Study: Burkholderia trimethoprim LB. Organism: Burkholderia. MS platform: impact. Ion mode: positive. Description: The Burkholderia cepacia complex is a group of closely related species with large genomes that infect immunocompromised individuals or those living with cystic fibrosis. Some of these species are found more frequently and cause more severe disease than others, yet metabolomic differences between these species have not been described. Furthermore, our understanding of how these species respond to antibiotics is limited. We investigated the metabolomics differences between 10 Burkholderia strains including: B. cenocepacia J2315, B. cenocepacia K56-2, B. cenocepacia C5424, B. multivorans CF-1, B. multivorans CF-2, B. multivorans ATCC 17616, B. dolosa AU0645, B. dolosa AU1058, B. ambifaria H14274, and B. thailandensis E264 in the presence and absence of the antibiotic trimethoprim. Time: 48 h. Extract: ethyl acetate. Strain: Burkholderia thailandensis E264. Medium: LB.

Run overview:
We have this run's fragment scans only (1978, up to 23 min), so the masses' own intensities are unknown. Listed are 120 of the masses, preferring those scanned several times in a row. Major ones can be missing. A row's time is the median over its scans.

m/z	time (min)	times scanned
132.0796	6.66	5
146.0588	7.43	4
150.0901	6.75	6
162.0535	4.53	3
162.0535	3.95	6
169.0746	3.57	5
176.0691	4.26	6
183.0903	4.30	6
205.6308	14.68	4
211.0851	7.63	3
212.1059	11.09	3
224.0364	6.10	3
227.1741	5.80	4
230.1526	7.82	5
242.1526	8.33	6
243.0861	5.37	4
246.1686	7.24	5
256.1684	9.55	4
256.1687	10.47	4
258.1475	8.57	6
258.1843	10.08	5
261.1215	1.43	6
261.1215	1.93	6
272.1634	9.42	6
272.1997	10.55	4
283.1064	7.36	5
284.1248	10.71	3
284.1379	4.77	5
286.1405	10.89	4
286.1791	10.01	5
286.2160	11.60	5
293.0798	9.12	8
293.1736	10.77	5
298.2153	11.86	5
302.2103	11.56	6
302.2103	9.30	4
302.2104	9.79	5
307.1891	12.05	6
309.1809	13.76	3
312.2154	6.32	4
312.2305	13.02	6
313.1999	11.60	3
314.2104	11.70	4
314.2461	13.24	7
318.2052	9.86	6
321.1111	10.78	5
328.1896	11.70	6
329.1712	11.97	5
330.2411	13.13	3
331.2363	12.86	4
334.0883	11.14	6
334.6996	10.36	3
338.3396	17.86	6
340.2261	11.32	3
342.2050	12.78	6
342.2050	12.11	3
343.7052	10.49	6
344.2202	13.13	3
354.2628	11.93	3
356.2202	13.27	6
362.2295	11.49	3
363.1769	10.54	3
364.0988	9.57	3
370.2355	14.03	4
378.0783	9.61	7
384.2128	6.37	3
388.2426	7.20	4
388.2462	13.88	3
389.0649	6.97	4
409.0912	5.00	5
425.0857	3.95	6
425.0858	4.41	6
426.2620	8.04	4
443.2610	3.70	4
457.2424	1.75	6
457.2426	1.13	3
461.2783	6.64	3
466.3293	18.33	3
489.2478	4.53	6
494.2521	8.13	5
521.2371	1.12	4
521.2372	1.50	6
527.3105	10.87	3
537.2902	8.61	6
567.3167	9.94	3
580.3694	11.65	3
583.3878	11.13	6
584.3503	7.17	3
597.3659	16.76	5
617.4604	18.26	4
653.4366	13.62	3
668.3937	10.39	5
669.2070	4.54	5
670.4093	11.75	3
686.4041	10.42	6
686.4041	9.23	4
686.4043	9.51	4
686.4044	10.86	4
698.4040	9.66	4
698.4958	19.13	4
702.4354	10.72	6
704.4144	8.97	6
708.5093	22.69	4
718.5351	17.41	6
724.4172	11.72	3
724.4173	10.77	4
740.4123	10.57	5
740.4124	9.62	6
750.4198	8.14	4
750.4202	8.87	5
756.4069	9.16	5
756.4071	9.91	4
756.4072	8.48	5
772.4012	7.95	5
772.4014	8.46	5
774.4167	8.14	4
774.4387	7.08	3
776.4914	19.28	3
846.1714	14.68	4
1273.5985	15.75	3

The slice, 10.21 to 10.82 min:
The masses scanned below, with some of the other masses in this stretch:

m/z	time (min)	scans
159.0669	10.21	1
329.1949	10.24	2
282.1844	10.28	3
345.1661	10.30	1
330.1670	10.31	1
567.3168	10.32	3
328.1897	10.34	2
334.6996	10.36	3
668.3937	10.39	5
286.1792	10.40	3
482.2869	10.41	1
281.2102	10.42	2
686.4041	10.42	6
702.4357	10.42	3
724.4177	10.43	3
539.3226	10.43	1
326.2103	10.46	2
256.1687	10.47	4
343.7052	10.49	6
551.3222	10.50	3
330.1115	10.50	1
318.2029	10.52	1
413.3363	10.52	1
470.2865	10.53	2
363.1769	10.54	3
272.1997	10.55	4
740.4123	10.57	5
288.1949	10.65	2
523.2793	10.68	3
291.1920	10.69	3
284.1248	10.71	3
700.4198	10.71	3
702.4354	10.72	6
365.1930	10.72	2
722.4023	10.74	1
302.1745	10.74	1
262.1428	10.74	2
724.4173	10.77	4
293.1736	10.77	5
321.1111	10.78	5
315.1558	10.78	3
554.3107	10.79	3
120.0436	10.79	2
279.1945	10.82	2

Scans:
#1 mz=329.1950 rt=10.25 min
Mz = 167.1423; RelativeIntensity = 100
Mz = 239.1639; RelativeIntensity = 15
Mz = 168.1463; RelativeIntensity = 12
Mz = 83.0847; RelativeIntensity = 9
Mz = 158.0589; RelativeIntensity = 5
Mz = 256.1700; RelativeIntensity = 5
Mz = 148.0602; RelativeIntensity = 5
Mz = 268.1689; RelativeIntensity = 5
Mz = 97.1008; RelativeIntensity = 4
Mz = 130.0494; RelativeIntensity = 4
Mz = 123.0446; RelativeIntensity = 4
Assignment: Mass differences fit C6H10O5 to 167.1423. Low-mass fragments fit 83.0847 C6H11+. Formula candidates: C18H25N4O2+ 0.46.

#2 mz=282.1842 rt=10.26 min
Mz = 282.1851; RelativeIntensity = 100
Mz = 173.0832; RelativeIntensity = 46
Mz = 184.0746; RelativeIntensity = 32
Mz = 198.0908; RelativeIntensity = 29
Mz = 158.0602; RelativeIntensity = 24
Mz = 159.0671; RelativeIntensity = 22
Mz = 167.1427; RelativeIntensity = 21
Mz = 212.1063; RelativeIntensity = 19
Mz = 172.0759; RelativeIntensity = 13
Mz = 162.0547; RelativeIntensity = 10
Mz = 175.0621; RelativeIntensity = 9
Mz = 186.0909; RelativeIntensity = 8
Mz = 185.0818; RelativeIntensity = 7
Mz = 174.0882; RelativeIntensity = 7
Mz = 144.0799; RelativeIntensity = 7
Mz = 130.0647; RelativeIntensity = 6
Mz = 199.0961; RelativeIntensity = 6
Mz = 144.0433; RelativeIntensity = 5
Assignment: Formula candidates: C19H24NO+ 0.89. The first would be C19H23NO as [M+H]+. Under C19H24NO+: assigned product ions: 212.1063 C14H14NO+, 198.0908 C13H12NO+, 186.0909 C12H12NO+, 172.0759 C11H10NO+, 167.1427 C11H19O+, 158.0602 C10H8NO+, 144.0799 C10H10N+, 144.0433 C9H6NO+, 130.0647 C9H8N+.

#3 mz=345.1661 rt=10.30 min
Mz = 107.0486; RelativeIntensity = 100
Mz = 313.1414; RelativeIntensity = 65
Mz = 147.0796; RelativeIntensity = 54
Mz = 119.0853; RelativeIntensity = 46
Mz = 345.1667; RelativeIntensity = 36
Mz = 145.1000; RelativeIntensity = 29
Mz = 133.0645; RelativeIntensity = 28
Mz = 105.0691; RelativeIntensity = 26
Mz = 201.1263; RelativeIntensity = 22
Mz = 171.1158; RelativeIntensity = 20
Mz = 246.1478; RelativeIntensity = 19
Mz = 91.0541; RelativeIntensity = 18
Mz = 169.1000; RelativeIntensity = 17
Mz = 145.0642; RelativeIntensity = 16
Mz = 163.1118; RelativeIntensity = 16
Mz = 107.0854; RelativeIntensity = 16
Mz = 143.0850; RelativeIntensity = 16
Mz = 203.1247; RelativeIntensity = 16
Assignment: Mass differences fit CH4O to 313.1414. Low-mass fragments fit 171.1158 C13H15+, 169.1000 C13H13+, 163.1118 C11H15O+, 145.1000 C11H13+, 143.0850 C11H11+, 119.0853 C9H11+, 107.0854 C8H11+, 105.0691 C8H9+, 91.0541 C7H7+. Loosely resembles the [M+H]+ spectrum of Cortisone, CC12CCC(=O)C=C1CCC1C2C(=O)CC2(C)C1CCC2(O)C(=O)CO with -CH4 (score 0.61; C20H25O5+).

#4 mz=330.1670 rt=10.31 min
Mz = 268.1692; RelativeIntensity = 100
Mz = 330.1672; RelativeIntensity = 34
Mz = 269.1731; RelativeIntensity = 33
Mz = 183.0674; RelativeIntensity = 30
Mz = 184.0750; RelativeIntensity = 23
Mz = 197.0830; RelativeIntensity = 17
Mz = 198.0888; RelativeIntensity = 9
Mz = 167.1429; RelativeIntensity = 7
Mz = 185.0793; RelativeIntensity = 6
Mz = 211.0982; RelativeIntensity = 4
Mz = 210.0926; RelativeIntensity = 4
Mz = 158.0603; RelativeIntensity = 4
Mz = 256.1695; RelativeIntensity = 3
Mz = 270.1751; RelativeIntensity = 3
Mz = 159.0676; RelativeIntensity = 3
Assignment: Tentative composition C19H24NO4+. Confidence 0.74.
Peak assignments: 167.1429 C11H19O+; 183.0674 C12H9NO+•; 184.0750 C12H10NO+; 197.0830 C13H11NO+•; 198.0888 C13H12NO+; 268.1692 C18H22NO+; 330.1672 precursor
Ranked candidates for C19H23NO4 [M+H]+: COc1cc2ccnc3c2c(c1OC)CC1CC(O)C(OC)CC31, p=0.13; COc1ccc2nccc(CCC3(O)CCCCC3C(=O)O)c2c1, p=0.04; something else, p=0.83

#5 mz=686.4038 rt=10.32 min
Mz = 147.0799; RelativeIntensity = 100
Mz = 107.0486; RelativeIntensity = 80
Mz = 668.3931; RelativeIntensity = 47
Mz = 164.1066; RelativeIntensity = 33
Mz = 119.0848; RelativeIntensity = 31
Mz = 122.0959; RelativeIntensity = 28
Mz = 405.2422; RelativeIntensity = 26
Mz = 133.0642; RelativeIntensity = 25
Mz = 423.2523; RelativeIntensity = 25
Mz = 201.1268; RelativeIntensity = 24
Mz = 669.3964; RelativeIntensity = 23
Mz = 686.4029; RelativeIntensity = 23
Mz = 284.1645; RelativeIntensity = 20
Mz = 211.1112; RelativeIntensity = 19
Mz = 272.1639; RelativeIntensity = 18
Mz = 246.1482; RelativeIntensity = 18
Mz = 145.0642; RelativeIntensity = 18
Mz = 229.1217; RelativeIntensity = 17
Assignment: Mass differences fit H2O to 668.3931. Low-mass fragments fit 164.1066 C10H14NO+, 122.0959 C8H12N+, 119.0848 C9H11+. Formula candidates: C42H56NO7+ 0.34.

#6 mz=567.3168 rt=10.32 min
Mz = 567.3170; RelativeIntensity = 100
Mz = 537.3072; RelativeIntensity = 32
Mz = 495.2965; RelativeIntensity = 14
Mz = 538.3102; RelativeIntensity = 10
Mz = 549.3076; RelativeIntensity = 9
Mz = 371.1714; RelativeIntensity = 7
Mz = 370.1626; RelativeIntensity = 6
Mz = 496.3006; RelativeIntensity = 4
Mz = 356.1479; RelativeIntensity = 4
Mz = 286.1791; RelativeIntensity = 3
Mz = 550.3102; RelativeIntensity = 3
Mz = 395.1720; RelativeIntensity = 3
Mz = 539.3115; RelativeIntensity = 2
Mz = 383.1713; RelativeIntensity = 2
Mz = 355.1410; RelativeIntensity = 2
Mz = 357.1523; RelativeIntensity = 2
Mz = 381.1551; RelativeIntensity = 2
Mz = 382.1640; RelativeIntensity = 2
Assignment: Mass differences fit H2O to 549.3076, CH2O to 537.3072.

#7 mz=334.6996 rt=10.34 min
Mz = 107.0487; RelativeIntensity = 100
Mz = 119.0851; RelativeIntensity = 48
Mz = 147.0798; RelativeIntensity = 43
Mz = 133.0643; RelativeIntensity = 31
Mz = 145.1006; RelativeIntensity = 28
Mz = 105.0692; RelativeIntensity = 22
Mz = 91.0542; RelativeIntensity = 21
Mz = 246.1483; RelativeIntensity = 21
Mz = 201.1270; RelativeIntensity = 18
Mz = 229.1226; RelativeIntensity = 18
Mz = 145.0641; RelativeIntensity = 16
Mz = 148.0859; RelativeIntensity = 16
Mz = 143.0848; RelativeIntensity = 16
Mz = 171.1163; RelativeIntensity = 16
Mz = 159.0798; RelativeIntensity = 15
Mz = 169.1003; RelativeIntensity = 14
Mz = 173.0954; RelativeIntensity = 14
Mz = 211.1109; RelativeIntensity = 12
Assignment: Low-mass fragments fit 119.0851 C9H11+, 105.0692 C8H9+, 91.0542 C7H7+.

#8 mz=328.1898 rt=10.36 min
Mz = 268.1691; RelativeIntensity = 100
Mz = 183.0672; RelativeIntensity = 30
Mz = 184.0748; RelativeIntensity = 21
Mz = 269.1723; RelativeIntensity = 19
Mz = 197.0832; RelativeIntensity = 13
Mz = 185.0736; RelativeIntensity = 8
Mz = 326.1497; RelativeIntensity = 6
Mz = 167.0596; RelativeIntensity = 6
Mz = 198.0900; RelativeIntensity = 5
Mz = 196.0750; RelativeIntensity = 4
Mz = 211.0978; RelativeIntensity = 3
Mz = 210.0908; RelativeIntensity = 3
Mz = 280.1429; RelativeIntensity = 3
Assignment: The ion is C20H26NO3+. Confidence 0.99. Likely class: Quinolines and derivatives.
Peak assignments: 183.0672 C12H9NO+•; 184.0748 C12H10NO+; 197.0832 C13H11NO+•; 198.0900 C13H12NO+; 268.1691 C18H22NO+

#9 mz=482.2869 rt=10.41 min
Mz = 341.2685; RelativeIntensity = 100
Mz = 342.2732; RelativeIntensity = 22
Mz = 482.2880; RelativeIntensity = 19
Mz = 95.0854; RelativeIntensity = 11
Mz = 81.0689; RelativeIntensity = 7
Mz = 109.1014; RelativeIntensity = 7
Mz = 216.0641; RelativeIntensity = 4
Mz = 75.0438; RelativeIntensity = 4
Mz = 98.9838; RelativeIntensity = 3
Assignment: The ion is C22H45NO8P+. Confidence 1.00. Likely class: Glycerophospholipids.
Peak assignments: 75.0438 C3H7O2+; 81.0689 C6H9+; 95.0854 C7H11+; 109.1014 C8H13+; 216.0641 C12H10NO3+; 341.2685 C20H37O4+; 482.2880 precursor

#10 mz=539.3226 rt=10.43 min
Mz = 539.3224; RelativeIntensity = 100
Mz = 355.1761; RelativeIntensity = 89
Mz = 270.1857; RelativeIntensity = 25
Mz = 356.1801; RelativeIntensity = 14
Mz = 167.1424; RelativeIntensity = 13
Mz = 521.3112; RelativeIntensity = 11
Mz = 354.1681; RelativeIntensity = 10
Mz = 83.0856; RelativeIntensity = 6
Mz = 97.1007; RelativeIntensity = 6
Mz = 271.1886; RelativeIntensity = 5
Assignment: Mass differences fit H2O to 521.3112. Formula candidates: C26H53O7P2+ 0.63. The first would be C26H52O7P2 as [M+H]+. Under C26H53O7P2+: assigned ions: 521.3112 C26H51O6P2+, 355.1761 C15H33O5P2+, 167.1424 C11H19O+, 97.1007 C7H13+, 83.0856 C6H11+.

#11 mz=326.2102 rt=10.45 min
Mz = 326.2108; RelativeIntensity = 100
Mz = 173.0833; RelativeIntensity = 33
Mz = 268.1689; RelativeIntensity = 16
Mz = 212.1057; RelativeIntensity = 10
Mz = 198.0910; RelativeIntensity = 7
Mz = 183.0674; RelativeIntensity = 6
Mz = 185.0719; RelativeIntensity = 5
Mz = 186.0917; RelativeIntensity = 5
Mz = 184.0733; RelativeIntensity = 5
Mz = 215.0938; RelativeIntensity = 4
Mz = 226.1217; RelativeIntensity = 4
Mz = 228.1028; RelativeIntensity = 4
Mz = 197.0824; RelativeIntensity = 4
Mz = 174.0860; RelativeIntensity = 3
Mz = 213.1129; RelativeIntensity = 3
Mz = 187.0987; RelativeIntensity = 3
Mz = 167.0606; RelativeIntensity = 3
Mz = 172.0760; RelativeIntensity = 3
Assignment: The ion is C21H28NO2+. Confidence 0.96. Likely class: Quinolines and derivatives.
Peak assignments: 173.0833 C11H11NO+•; 183.0674 C12H9NO+•; 186.0917 C12H12NO+; 197.0824 C13H11NO+•; 198.0910 C13H12NO+; 212.1057 C14H14NO+; 215.0938 C13H13NO2+•; 226.1217 C15H16NO+; 268.1689 C18H22NO+; 326.2108 precursor

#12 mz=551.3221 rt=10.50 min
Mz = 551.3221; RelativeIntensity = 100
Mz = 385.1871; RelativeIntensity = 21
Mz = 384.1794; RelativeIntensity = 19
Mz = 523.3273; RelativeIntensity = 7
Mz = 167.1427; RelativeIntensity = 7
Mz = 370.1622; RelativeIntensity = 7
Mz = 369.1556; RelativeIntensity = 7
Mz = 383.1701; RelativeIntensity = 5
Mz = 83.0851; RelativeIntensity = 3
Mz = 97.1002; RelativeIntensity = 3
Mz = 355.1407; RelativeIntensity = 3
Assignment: Mass differences fit CO to 523.3273. Low-mass fragments fit 167.1427 C11H19O+, 97.1002 C7H13+, 83.0851 C6H11+.

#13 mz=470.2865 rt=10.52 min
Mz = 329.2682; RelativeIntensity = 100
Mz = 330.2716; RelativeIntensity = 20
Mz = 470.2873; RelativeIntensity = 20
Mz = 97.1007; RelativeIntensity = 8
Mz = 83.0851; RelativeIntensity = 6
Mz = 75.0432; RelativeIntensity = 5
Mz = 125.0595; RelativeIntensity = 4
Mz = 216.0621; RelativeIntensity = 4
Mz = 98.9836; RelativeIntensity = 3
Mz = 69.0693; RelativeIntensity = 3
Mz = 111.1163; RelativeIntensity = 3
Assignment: The ion is C21H45NO8P+. Confidence 0.96.
Peak assignments: 75.0432 C3H7O2+; 83.0851 C6H11+; 97.1007 C7H13+; 125.0595 C7H9O2+; 329.2682 C19H37O4+; 470.2873 precursor

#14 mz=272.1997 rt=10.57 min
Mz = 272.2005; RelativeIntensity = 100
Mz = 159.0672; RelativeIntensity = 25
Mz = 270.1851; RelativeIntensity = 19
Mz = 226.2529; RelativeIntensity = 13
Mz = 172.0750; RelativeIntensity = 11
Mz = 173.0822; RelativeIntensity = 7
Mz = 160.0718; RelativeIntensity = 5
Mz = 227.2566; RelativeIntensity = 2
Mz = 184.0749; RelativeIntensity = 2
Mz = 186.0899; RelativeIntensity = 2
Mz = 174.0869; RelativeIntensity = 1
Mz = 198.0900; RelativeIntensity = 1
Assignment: [M+H]+ of C18H25NO; best candidate, uncertain: 2-Nonylquinolin-4(1h)-One, CCCCCCCCCc1cc(=O)c2ccccc2[nH]1. Confidence 0.53.
Peak assignments: 159.0672 C10H9NO+•; 172.0750 C11H10NO+; 173.0822 C11H11NO+•; 186.0899 C12H12NO+; 272.2005 precursor
Ranked candidates for C18H25NO [M+H]+: 2-Nonylquinolin-4(1h)-One, CCCCCCCCCc1cc(=O)c2ccccc2[nH]1, p=0.53; something else, p=0.47

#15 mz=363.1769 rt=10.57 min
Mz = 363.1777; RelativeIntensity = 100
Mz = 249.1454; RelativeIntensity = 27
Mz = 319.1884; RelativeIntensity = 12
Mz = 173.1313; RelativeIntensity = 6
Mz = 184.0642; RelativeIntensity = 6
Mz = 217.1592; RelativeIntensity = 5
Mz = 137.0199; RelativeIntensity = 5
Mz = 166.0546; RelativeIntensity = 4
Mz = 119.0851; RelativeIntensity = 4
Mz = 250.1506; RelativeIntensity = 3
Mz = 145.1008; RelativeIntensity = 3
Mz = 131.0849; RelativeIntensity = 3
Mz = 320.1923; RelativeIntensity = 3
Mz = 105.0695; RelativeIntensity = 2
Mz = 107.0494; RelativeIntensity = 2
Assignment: C18H28NaO6+; most likely C18H28O6 as [M+Na]+. No structure assigned. Confidence 0.77.
Peak assignments: 105.0695 C8H9+; 107.0494 C7H7O+; 119.0851 C9H11+; 131.0849 C10H11+; 137.0199 C5H6NaO3+; 145.1008 C11H13+; 173.1313 C13H17+; 319.1884 C17H28NaO4+; 363.1777 precursor

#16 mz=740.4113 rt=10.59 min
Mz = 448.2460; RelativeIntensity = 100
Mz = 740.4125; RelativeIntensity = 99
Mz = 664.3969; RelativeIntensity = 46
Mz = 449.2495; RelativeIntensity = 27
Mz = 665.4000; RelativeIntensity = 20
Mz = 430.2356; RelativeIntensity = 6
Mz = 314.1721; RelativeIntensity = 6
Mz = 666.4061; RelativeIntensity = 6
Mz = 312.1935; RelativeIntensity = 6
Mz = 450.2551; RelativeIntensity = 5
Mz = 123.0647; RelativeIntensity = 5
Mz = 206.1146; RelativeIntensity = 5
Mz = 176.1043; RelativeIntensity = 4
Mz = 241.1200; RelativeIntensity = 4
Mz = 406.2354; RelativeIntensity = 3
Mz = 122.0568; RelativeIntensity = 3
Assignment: Formula candidates: C45H58NO8+ 0.10.

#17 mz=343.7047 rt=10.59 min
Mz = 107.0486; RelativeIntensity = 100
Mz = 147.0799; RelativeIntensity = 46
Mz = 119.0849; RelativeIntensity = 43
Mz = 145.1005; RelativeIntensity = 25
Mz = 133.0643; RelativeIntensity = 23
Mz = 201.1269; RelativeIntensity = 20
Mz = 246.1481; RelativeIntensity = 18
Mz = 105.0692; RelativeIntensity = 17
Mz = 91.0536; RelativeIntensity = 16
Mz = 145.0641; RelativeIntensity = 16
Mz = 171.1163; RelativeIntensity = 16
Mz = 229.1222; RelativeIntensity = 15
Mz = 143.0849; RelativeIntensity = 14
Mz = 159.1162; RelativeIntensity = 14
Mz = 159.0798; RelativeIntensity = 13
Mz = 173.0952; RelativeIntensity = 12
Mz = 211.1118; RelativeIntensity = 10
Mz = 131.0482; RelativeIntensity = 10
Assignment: Low-mass fragments fit 143.0849 C11H11+, 119.0849 C9H11+, 105.0692 C8H9+, 91.0536 C7H7+.

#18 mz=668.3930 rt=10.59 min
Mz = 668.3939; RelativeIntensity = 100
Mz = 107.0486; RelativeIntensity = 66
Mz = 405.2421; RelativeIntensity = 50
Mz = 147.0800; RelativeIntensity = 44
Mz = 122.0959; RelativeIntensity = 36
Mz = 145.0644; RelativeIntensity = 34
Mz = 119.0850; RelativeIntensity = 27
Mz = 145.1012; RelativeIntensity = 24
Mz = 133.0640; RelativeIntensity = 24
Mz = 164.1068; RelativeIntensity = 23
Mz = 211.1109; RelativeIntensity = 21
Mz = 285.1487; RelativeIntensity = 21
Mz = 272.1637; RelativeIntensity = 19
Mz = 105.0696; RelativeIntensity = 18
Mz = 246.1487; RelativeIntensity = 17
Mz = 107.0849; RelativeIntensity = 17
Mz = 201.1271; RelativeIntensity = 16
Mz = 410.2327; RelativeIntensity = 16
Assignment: Low-mass fragments fit 164.1068 C10H14NO+, 145.1012 C11H13+, 122.0959 C8H12N+, 119.0850 C9H11+, 107.0849 C8H11+, 105.0696 C8H9+. Formula candidates: C42H54NO6+ 0.22.

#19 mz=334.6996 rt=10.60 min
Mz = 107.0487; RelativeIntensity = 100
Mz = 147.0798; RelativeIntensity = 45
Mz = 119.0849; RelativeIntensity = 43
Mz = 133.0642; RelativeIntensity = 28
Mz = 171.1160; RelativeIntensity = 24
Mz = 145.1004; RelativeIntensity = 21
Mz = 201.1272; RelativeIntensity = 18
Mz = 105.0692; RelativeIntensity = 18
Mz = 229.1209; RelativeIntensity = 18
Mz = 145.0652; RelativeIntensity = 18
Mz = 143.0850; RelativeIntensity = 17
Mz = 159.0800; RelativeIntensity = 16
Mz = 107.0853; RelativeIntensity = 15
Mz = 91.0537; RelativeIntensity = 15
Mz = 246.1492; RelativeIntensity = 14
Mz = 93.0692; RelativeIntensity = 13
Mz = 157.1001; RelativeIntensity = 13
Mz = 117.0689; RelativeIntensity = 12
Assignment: Low-mass fragments fit 119.0849 C9H11+, 117.0689 C9H9+, 107.0853 C8H11+, 105.0692 C8H9+, 93.0692 C7H9+, 91.0537 C7H7+.

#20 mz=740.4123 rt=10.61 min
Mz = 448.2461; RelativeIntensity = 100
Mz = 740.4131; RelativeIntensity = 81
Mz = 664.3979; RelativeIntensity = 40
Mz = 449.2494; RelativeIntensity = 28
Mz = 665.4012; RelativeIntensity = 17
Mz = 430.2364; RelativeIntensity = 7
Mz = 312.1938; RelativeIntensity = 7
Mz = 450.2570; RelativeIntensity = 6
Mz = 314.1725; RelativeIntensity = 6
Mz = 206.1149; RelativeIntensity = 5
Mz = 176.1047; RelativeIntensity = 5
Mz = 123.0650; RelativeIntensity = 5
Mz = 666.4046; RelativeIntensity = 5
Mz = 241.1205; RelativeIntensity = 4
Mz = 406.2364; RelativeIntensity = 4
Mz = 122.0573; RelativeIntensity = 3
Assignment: Formula candidates: C45H58NO8+ 0.10.

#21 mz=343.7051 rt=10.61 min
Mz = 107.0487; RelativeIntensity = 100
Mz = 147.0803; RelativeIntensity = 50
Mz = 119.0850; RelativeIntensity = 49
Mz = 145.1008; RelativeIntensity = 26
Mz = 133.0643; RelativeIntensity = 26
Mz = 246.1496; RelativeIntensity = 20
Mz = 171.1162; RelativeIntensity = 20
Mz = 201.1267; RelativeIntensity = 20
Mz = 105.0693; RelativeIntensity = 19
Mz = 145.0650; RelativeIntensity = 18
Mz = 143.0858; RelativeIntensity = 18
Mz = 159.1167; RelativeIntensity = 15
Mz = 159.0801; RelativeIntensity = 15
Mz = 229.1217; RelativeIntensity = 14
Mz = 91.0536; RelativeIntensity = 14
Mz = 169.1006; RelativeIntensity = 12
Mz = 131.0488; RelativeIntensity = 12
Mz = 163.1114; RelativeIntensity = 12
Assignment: Low-mass fragments fit 143.0858 C11H11+, 119.0850 C9H11+, 105.0693 C8H9+, 91.0536 C7H7+.

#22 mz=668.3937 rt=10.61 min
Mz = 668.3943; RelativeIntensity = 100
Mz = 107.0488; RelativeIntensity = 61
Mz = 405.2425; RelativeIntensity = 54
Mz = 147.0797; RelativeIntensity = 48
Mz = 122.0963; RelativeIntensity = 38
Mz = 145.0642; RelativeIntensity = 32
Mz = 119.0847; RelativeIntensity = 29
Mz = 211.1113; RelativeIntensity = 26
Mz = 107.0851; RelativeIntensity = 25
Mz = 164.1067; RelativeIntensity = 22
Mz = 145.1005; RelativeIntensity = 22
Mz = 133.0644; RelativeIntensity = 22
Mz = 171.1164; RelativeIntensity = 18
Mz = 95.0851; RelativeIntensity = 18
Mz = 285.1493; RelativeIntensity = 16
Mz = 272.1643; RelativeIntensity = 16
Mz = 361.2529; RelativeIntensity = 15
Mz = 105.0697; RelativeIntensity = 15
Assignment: Low-mass fragments fit 171.1164 C13H15+, 164.1067 C10H14NO+, 145.1005 C11H13+, 122.0963 C8H12N+, 119.0847 C9H11+, 107.0851 C8H11+, 105.0697 C8H9+, 95.0851 C7H11+. Formula candidates: C42H54NO6+ 0.15.

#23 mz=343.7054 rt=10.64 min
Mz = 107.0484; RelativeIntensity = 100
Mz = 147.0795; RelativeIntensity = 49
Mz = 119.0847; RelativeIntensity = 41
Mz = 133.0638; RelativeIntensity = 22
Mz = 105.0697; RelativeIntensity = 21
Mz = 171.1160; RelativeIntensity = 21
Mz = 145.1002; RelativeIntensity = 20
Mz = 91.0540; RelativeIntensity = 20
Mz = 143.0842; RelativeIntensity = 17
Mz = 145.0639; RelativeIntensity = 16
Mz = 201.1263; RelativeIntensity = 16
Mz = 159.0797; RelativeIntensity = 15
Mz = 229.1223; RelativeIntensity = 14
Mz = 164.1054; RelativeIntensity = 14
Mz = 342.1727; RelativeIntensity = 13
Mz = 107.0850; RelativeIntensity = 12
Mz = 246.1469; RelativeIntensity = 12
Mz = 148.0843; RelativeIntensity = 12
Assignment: Low-mass fragments fit 143.0842 C11H11+, 119.0847 C9H11+, 107.0850 C8H11+, 105.0697 C8H9+, 91.0540 C7H7+.

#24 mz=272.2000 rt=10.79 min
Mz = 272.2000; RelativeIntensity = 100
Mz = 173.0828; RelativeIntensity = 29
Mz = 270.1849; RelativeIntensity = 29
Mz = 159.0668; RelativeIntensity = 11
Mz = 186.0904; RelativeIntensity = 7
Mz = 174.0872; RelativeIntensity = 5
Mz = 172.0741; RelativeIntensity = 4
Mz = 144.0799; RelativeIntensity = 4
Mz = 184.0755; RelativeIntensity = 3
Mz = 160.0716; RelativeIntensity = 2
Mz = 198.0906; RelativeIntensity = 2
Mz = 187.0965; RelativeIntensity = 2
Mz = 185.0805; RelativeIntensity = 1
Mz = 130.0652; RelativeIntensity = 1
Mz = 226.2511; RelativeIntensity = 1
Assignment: Tentatively 3-methyl-2-octyl-1H-quinolin-4-one, CCCCCCCCc1[nH]c2ccccc2c(=O)c1C or a related isomer (C18H25NO, [M+H]+). Confidence 0.52. Likely class: Quinolines and derivatives.
Peak assignments: 130.0652 C9H8N+; 144.0799 C10H10N+; 159.0668 C10H9NO+•; 172.0741 C11H10NO+; 173.0828 C11H11NO+•; 186.0904 C12H12NO+; 272.2000 precursor
Ranked candidates for C18H25NO [M+H]+: 3-methyl-2-octyl-1H-quinolin-4-one, CCCCCCCCc1[nH]c2ccccc2c(=O)c1C, p=0.41; 3-methyl-2-(3-methylheptyl)-1H-quinolin-4-one, CCCCC(C)CCc1[nH]c2ccccc2c(=O)c1C, p=0.06; 2-methyl-3-octyl-1H-quinolin-4-one, CCCCCCCCc1c(C)[nH]c2ccccc2c1=O, p=0.04; 1-methyl-2-octylquinolin-4-one, CCCCCCCCc1cc(=O)c2ccccc2n1C, p=0.04; something else, p=0.45

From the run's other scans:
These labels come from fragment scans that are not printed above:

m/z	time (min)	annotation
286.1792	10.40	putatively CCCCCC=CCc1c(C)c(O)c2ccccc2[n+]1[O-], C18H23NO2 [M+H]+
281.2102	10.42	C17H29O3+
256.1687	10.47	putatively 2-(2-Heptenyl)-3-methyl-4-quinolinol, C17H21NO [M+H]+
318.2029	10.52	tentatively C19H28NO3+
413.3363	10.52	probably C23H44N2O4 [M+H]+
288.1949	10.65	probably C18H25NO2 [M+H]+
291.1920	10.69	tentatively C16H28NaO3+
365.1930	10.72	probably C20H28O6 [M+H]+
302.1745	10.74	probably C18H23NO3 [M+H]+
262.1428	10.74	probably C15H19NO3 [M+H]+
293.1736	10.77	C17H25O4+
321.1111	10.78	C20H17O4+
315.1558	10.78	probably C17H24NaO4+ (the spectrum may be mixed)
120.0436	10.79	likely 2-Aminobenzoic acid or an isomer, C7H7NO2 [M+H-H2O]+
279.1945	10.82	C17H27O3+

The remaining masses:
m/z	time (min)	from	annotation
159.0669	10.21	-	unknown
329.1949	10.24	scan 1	unknown
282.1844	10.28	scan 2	unknown
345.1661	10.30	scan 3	unknown
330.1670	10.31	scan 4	tentatively C19H24NO4+
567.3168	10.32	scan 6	unknown
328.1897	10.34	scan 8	C20H26NO3+
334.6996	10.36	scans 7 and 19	unknown
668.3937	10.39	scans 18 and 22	unknown
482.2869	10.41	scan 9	C22H45NO8P+
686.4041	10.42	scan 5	unknown
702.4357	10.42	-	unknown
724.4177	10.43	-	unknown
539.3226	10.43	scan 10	unknown
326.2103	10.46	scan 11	C21H28NO2+
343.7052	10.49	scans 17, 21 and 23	unknown
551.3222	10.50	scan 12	unknown
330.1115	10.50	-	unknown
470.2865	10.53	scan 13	C21H45NO8P+
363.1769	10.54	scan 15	probably C18H28O6 [M+Na]+
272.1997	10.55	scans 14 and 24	tentatively 2-Nonylquinolin-4(1h)-One, C18H25NO [M+H]+
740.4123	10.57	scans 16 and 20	unknown
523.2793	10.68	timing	probably [2M+H]+ of the molecule that gives 262.1428 (C15H19NO3)
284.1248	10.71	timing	probably [M+Na]+ of the molecule that gives 262.1428 (C15H19NO3)
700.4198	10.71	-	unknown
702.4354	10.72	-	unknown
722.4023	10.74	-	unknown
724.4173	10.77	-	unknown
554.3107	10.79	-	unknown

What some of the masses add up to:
- At 10.74 min, 3 masses probably come from one molecule, C15H19NO3: 262.1428 [M+H]+, 284.1248 [M+Na]+ and 523.2793 [2M+H]+.